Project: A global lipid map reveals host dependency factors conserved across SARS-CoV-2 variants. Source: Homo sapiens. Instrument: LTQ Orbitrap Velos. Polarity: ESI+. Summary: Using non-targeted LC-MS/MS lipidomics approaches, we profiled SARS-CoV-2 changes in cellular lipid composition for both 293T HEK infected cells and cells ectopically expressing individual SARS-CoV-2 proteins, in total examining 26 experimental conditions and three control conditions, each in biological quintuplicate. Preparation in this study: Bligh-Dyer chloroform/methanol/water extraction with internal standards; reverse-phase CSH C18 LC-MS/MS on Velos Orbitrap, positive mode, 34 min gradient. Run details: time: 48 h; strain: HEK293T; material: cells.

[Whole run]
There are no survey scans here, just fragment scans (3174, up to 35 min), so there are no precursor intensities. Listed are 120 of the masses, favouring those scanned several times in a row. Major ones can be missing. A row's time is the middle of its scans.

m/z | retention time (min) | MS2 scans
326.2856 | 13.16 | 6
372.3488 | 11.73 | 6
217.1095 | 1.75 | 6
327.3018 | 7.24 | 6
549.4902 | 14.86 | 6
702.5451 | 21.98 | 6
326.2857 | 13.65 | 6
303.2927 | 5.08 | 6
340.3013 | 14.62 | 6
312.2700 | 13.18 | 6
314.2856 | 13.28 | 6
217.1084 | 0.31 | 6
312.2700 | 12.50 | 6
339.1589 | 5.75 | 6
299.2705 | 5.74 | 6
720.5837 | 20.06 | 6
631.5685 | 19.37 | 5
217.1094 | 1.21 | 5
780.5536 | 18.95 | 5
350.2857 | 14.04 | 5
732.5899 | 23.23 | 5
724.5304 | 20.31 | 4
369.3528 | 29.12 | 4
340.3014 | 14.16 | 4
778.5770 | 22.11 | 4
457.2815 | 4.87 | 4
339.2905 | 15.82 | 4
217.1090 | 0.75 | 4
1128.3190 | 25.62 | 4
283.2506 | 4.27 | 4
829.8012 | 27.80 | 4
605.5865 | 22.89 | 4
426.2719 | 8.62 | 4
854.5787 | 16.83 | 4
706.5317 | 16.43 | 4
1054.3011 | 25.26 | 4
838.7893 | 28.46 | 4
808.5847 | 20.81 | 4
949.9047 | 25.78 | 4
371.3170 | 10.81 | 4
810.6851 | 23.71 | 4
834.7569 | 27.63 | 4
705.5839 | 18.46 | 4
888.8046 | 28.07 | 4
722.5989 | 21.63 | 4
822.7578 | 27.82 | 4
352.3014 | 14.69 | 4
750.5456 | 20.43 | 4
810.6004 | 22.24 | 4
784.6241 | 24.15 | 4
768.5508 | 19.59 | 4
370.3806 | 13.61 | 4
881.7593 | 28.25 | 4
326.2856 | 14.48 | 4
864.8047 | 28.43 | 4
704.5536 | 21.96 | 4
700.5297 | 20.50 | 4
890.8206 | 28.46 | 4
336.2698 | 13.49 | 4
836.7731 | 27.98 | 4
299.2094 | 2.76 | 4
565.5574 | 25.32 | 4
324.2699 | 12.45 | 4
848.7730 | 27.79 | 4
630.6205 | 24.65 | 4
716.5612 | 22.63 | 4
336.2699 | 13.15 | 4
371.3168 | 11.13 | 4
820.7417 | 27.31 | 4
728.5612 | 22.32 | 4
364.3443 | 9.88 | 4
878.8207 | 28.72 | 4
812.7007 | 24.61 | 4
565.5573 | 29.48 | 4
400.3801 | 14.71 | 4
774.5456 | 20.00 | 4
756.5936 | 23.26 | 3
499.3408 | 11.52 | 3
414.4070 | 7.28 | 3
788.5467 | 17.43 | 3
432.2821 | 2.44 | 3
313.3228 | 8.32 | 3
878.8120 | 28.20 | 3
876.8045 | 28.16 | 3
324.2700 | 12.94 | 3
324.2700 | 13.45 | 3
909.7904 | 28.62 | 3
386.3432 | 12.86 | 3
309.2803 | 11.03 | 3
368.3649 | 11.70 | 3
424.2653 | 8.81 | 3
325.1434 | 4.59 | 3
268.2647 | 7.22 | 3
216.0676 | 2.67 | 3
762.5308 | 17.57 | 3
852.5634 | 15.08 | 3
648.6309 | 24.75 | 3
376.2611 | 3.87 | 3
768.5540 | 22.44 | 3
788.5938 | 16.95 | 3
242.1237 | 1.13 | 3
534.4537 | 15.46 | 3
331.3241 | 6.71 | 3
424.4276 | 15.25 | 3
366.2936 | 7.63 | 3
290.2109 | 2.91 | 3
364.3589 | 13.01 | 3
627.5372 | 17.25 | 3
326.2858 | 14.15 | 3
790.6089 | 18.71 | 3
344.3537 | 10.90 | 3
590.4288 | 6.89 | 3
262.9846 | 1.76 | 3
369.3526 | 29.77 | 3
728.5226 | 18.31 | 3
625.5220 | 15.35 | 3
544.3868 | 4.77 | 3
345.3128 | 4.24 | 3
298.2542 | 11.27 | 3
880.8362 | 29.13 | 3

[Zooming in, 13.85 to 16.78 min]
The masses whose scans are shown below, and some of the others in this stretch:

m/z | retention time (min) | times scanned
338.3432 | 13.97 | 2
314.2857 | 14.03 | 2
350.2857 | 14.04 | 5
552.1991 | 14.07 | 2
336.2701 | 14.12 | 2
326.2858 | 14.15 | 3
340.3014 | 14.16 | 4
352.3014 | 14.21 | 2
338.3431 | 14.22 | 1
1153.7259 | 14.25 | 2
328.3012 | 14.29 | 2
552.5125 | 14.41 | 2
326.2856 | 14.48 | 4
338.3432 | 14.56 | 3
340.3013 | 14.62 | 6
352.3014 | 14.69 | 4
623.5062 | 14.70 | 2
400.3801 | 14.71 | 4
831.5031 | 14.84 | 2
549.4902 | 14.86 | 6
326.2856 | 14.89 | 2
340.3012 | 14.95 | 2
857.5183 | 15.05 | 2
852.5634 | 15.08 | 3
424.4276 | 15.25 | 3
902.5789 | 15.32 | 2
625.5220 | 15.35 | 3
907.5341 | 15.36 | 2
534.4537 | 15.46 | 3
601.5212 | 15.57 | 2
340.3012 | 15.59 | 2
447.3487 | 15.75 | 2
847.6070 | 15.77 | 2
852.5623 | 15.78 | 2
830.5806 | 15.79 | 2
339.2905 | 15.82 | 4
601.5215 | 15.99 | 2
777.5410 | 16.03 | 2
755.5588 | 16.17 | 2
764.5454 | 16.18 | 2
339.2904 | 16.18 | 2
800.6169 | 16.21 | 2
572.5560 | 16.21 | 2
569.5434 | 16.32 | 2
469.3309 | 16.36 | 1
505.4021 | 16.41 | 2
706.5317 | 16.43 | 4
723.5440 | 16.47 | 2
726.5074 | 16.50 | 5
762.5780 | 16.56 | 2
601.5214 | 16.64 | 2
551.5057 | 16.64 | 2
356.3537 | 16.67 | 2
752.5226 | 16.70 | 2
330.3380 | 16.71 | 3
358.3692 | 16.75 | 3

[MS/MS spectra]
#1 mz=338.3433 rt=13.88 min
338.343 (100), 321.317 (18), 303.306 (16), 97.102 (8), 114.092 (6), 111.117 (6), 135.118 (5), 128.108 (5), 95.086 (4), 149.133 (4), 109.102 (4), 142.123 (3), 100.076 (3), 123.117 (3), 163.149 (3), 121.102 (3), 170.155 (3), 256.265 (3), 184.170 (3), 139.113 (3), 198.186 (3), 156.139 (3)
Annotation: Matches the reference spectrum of FA 22:1 amide: C22H43NO, ion [M+H]+. The chain is known only by its carbons and double bonds. Class: fatty acid amide.
Assigned peaks: m/z 95.086 C7H11+; m/z 97.102 C7H13+; m/z 100.076 C5H10NO+; m/z 109.102 C8H13+; m/z 111.117 C8H15+; m/z 114.092 C6H12NO+; m/z 121.102 C9H13+; m/z 123.117 C9H15+; m/z 128.108 C7H14NO+; m/z 135.118 C10H15+; m/z 139.113 C9H15O+; m/z 142.123 C8H16NO+; m/z 149.133 C11H17+; m/z 156.139 C9H18NO+; m/z 163.149 C12H19+; m/z 170.155 C10H20NO+; m/z 184.170 C11H22NO+; m/z 198.186 C12H24NO+; m/z 303.306 C22H39+ loss of H2O + NH3; m/z 321.317 C22H41O+ loss of NH3; m/z 338.343 C22H44NO+ (precursor)

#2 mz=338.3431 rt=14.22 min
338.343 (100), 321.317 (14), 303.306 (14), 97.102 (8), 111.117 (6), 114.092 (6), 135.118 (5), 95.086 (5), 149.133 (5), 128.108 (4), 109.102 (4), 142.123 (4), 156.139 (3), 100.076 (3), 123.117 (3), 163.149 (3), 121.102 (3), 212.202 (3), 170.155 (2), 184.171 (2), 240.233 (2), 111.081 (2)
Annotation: [M+H]+ of FA 22:1 amide, C22H43NO; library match, given at the level the spectrum supports. Class: fatty acid amide.
Assigned peaks: m/z 95.086 C7H11+; m/z 97.102 C7H13+; m/z 100.076 C5H10NO+; m/z 109.102 C8H13+; m/z 111.081 C7H11O+; m/z 111.117 C8H15+; m/z 114.092 C6H12NO+; m/z 121.102 C9H13+; m/z 123.117 C9H15+; m/z 128.108 C7H14NO+; m/z 135.118 C10H15+; m/z 142.123 C8H16NO+; m/z 149.133 C11H17+; m/z 156.139 C9H18NO+; m/z 163.149 C12H19+; m/z 170.155 C10H20NO+; m/z 184.171 C11H22NO+; m/z 212.202 C13H26NO+; m/z 240.233 C15H30NO+ loss of C7H14; m/z 303.306 C22H39+ loss of H2O + NH3; m/z 321.317 C22H41O+ loss of NH3; m/z 338.343 C22H44NO+ (precursor)

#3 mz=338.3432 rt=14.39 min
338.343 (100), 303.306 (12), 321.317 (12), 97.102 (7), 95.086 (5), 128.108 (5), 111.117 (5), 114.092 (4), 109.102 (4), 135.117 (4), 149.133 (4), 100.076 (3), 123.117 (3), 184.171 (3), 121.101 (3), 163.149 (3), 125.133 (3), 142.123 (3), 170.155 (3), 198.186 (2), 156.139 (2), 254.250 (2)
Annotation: [M+H]+ of FA 22:1 amide, C22H43NO; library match, given at the level the spectrum supports. Compound class: fatty acid amide.
Assigned peaks: m/z 95.086 C7H11+; m/z 97.102 C7H13+; m/z 100.076 C5H10NO+; m/z 109.102 C8H13+; m/z 111.117 C8H15+; m/z 114.092 C6H12NO+; m/z 121.101 C9H13+; m/z 123.117 C9H15+; m/z 125.133 C9H17+; m/z 128.108 C7H14NO+; m/z 135.117 C10H15+; m/z 142.123 C8H16NO+; m/z 149.133 C11H17+; m/z 156.139 C9H18NO+; m/z 163.149 C12H19+; m/z 170.155 C10H20NO+; m/z 184.171 C11H22NO+; m/z 198.186 C12H24NO+; m/z 303.306 C22H39+ loss of H2O + NH3; m/z 321.317 C22H41O+ loss of NH3; m/z 338.343 C22H44NO+ (precursor)

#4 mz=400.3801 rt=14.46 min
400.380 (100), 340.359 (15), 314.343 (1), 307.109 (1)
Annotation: Composition C24H50NO3+; not identified further.
Assigned peaks: m/z 314.343 C20H44NO+ loss of C4H6O2; m/z 340.359 C22H46NO+ loss of C2H4O2; m/z 400.380 C24H50NO3+ (precursor)

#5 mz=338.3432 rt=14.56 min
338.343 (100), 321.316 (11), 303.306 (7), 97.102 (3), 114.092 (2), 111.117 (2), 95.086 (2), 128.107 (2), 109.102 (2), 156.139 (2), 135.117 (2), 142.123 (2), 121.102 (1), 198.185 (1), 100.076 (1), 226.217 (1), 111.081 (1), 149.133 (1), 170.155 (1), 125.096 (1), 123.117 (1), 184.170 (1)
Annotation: FA 22:1 amide, C22H43NO, [M+H]+ (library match). Double-bond position and branching are not determined. Belongs to fatty acid amide.
Assigned peaks: m/z 95.086 C7H11+; m/z 97.102 C7H13+; m/z 100.076 C5H10NO+; m/z 109.102 C8H13+; m/z 111.081 C7H11O+; m/z 111.117 C8H15+; m/z 114.092 C6H12NO+; m/z 121.102 C9H13+; m/z 123.117 C9H15+; m/z 125.096 C8H13O+; m/z 128.107 C7H14NO+; m/z 135.117 C10H15+; m/z 142.123 C8H16NO+; m/z 149.133 C11H17+; m/z 156.139 C9H18NO+; m/z 170.155 C10H20NO+; m/z 184.170 C11H22NO+; m/z 198.185 C12H24NO+; m/z 226.217 C14H28NO+; m/z 303.306 C22H39+ loss of H2O + NH3; m/z 321.316 C22H41O+ loss of NH3; m/z 338.343 C22H44NO+ (precursor)

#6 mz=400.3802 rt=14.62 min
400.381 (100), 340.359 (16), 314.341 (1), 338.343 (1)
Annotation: Composition C24H50NO3+; not identified further.
Assigned peaks: m/z 338.343 C22H44NO+ loss of C2H6O2; m/z 340.359 C22H46NO+ loss of C2H4O2; m/z 400.381 C24H50NO3+ (precursor)

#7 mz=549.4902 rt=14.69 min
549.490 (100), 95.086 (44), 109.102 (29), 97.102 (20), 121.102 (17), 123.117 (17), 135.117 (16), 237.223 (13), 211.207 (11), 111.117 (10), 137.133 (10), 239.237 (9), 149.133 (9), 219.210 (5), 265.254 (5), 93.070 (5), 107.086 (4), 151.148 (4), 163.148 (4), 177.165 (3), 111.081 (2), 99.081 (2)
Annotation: Composition C35H65O4+; not identified further. Likely class: Glycerolipids.
Assigned peaks: m/z 93.070 C7H9+; m/z 95.086 C7H11+; m/z 97.102 C7H13+; m/z 99.081 C6H11O+; m/z 107.086 C8H11+; m/z 109.102 C8H13+; m/z 111.081 C7H11O+; m/z 111.117 C8H15+; m/z 121.102 C9H13+; m/z 123.117 C9H15+; m/z 135.117 C10H15+; m/z 137.133 C10H17+; m/z 149.133 C11H17+; m/z 151.148 C11H19+; m/z 163.148 C12H19+; m/z 177.165 C13H21+; m/z 211.207 C14H27O+; m/z 237.223 C16H29O+; m/z 239.237 C16H31O+; m/z 265.254 C18H33O+; m/z 549.490 C35H65O4+ (precursor)

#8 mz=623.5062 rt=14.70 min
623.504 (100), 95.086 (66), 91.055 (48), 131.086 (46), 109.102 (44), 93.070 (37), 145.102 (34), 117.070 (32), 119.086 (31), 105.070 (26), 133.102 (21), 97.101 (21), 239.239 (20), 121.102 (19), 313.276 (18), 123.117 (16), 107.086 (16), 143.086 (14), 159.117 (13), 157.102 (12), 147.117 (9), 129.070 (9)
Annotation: C41H67O4+; most likely C41H68O5 as [M+H-H2O]+. No structure assigned. Likely class: Glycerolipids.
Assigned peaks: m/z 91.055 C7H7+; m/z 93.070 C7H9+; m/z 95.086 C7H11+; m/z 97.101 C7H13+; m/z 105.070 C8H9+; m/z 107.086 C8H11+; m/z 109.102 C8H13+; m/z 117.070 C9H9+; m/z 119.086 C9H11+; m/z 121.102 C9H13+; m/z 123.117 C9H15+; m/z 129.070 C10H9+; m/z 131.086 C10H11+; m/z 133.102 C10H13+; m/z 143.086 C11H11+; m/z 145.102 C11H13+; m/z 147.117 C11H15+; m/z 157.102 C12H13+; m/z 159.117 C12H15+; m/z 239.239 C16H31O+; m/z 313.276 C19H37O3+; m/z 623.504 C41H67O4+ (precursor)

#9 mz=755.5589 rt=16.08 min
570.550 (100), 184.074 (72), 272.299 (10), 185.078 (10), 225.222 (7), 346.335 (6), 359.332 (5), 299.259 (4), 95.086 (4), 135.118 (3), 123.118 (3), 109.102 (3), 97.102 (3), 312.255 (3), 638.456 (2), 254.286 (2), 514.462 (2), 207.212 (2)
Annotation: Ranked ion formulas (unconfirmed): C45H75N2O7+ 0.11. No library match.

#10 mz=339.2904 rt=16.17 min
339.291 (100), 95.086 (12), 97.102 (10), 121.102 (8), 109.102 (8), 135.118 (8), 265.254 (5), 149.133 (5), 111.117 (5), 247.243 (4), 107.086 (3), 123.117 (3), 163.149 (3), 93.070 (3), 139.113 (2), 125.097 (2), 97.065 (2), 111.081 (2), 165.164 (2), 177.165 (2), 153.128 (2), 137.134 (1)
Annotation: C21H39O3+; most likely C21H40O4 as [M+H-H2O]+. No structure assigned.
Assigned peaks: m/z 93.070 C7H9+; m/z 95.086 C7H11+; m/z 97.065 C6H9O+; m/z 97.102 C7H13+; m/z 107.086 C8H11+; m/z 109.102 C8H13+; m/z 111.081 C7H11O+; m/z 111.117 C8H15+; m/z 121.102 C9H13+; m/z 123.117 C9H15+; m/z 125.097 C8H13O+; m/z 135.118 C10H15+; m/z 137.134 C10H17+; m/z 139.113 C9H15O+; m/z 149.133 C11H17+; m/z 153.128 C10H17O+; m/z 163.149 C12H19+; m/z 165.164 C12H21+; m/z 177.165 C13H21+; m/z 247.243 C18H31+ loss of C3H8O3; m/z 265.254 C18H33O+ loss of C3H6O2; m/z 339.291 C21H39O3+ (precursor)

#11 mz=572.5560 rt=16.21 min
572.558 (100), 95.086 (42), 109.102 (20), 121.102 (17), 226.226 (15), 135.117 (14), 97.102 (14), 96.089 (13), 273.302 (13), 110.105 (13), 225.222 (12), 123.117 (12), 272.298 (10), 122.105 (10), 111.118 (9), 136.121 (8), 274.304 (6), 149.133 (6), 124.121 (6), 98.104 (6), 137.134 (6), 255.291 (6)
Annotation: Small ions: 149.133 C11H17+, 135.117 C10H15+, 123.117 C9H15+, 121.102 C9H13+, 111.118 C8H15+, 109.102 C8H13+, 97.102 C7H13+, 95.086 C7H11+. Formula: undetermined. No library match.

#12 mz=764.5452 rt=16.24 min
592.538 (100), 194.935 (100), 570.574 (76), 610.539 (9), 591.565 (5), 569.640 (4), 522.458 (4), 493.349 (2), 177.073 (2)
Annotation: Ion formula probably C40H79NO10P+. A better scan would help confirm this.

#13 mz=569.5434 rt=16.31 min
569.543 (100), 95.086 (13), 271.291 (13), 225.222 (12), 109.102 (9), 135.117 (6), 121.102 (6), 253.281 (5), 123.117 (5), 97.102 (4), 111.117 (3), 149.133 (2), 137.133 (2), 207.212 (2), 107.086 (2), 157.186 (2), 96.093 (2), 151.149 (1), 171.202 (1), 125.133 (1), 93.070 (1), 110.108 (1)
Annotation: Small ions: 151.149 C11H19+, 149.133 C11H17+, 137.133 C10H17+, 135.117 C10H15+, 125.133 C9H17+, 123.117 C9H15+, 121.102 C9H13+, 111.117 C8H15+, 109.102 C8H13+, 107.086 C8H11+, 97.102 C7H13+, 95.086 C7H11+, 93.070 C7H9+. Formula: undetermined. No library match.

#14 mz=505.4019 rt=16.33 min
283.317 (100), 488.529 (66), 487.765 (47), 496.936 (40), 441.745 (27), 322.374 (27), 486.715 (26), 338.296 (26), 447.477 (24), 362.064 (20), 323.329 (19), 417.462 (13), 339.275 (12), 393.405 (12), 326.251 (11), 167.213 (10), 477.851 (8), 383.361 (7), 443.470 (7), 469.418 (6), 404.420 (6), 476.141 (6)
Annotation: Ion formula probably C30H53N2O4+. A better scan would help confirm this. Some main peaks are unassigned, so the spectrum may be mixed.

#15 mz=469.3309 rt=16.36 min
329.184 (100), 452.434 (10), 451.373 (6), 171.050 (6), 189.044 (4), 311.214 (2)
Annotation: Ion formula probably C28H46NaO4+. A better scan would help confirm this. Some main peaks are unassigned, so the spectrum may be mixed.

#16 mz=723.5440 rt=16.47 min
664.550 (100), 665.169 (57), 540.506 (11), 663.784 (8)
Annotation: Composition C39H77N2NaO6P+; not identified further. A better scan would help confirm this.

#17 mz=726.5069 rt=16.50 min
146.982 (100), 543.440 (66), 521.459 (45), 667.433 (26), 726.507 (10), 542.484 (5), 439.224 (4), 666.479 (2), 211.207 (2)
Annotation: C38H74NNaO8P+; most likely C38H74NO8P as [M+Na]+. No structure assigned. Likely class: Glycerophospholipids.
Assigned peaks: m/z 146.982 C2H5NaO4P+; m/z 521.459 C33H61O4+; m/z 543.440 C33H60NaO4+; m/z 667.433 C35H65NaO8P+ loss of C3H9N; m/z 726.507 C38H74NNaO8P+ (precursor)

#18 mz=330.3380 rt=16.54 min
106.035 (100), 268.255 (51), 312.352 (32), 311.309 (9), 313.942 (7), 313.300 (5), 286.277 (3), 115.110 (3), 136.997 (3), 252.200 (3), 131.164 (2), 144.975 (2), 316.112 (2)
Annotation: Ion formula probably C20H44NO2+. Some main peaks are unassigned, so the spectrum may be mixed.

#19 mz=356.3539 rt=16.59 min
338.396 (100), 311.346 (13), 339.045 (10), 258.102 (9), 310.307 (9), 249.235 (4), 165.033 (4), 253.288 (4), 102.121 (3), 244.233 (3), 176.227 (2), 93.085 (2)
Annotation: Ion formula probably C22H46NO2+. Some main peaks are unassigned, so the spectrum may be mixed.

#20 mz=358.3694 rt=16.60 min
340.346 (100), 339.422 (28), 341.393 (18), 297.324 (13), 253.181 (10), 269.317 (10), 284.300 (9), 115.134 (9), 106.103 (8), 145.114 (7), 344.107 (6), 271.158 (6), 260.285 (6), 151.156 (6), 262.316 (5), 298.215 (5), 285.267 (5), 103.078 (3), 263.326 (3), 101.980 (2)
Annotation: Ion formula probably C22H48NO2+.

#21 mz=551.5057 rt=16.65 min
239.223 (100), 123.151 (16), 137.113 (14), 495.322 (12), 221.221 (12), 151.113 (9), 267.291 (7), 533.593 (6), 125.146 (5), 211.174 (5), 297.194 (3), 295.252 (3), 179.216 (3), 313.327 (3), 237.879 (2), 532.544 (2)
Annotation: Composition C35H67O4+; not identified further. A better scan would help confirm this. Some main peaks are unassigned, so the spectrum may be mixed.

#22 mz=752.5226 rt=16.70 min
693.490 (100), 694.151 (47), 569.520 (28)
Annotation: C40H76NNaO8P+; most likely C40H76NO8P as [M+Na]+. No structure assigned. Likely class: Glycerophospholipids. A better scan would help confirm this.
Assigned peaks: m/z 693.490 C40H70O7P+

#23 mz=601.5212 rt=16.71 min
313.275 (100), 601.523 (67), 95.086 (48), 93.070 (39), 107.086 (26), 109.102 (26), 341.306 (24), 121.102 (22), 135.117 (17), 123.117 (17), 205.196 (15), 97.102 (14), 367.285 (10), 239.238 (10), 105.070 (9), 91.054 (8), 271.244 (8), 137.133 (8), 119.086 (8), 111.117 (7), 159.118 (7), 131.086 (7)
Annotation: Ion formula probably C39H69O4+.
Assigned peaks: m/z 91.054 C7H7+; m/z 93.070 C7H9+; m/z 95.086 C7H11+; m/z 97.102 C7H13+; m/z 105.070 C8H9+; m/z 107.086 C8H11+; m/z 109.102 C8H13+; m/z 111.117 C8H15+; m/z 119.086 C9H11+; m/z 121.102 C9H13+; m/z 123.117 C9H15+; m/z 131.086 C10H11+; m/z 135.117 C10H15+; m/z 137.133 C10H17+; m/z 159.118 C12H15+; m/z 205.196 C15H25+; m/z 239.238 C16H31O+; m/z 271.244 C20H31+; m/z 313.275 C19H37O3+; m/z 341.306 C21H41O3+; m/z 367.285 C22H39O4+; m/z 601.523 C39H69O4+ (precursor)

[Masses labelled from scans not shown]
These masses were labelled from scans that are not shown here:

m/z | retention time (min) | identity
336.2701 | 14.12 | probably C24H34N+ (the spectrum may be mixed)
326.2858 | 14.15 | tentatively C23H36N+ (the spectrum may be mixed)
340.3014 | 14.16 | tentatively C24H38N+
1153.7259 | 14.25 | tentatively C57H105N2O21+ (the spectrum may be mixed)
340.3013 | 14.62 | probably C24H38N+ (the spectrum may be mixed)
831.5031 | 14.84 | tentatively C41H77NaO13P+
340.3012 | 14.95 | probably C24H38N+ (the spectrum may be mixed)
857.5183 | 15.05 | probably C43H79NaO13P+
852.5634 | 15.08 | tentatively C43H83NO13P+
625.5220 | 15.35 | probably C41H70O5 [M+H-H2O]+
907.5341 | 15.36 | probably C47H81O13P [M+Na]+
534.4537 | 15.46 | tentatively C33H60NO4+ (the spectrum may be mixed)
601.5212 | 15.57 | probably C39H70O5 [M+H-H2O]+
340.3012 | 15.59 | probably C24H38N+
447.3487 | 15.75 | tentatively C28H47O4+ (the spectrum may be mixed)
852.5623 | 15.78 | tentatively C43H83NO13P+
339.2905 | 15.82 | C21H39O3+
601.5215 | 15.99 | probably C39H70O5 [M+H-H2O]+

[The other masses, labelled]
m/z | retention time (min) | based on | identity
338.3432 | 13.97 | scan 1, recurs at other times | putatively FA 22:1 amide, C22H43NO [M+H]+, usually a lab contaminant (perhaps background, or a peak's tail)
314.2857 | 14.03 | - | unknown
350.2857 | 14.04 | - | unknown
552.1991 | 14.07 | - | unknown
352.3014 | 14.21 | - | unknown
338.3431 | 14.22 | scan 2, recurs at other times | putatively FA 22:1 amide, C22H43NO [M+H]+, usually a lab contaminant (perhaps background, or a peak's tail)
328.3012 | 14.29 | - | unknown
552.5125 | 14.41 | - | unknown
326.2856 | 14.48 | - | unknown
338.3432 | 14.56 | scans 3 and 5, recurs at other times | putatively FA 22:1 amide, C22H43NO [M+H]+, usually a lab contaminant (perhaps background, or a peak's tail)
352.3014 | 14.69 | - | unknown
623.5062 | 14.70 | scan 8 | probably C41H68O5 [M+H-H2O]+
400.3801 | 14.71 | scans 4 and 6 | C24H50NO3+
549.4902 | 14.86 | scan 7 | C35H65O4+
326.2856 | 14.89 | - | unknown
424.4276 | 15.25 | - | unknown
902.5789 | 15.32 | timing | probably [M+NH4]+ of the molecule that gives 907.5341 (C47H81O13P)
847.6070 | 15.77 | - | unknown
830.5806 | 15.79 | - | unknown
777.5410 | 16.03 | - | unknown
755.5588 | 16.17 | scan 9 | unknown
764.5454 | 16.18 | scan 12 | tentatively C40H79NO10P+
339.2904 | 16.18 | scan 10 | probably C21H40O4 [M+H-H2O]+
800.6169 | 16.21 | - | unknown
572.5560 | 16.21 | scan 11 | unknown
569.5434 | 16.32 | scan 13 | unknown
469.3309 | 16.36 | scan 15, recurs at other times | tentatively C28H46NaO4+ (the spectrum may be mixed) (perhaps background, or a peak's tail)
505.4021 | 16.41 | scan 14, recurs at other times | tentatively C30H53N2O4+ (the spectrum may be mixed) (perhaps background, or a peak's tail)
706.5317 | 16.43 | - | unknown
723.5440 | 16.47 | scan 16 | probably C39H77N2NaO6P+
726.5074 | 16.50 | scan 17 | probably C38H74NO8P [M+Na]+
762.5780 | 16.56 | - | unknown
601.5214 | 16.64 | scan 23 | tentatively C39H69O4+
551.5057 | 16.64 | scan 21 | probably C35H67O4+ (the spectrum may be mixed)
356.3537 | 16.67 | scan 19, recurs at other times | tentatively C22H46NO2+ (the spectrum may be mixed) (perhaps background, or a peak's tail)
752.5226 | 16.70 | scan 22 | probably C40H76NO8P [M+Na]+
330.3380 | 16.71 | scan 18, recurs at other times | tentatively C20H44NO2+ (the spectrum may be mixed) (perhaps background, or a peak's tail)
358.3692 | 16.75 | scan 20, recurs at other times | tentatively C22H48NO2+ (perhaps background, or a peak's tail)

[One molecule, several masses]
- At 15.36 min, 2 masses probably come from one molecule, C47H81O13P: 907.5341 [M+Na]+ and 902.5789 [M+NH4]+.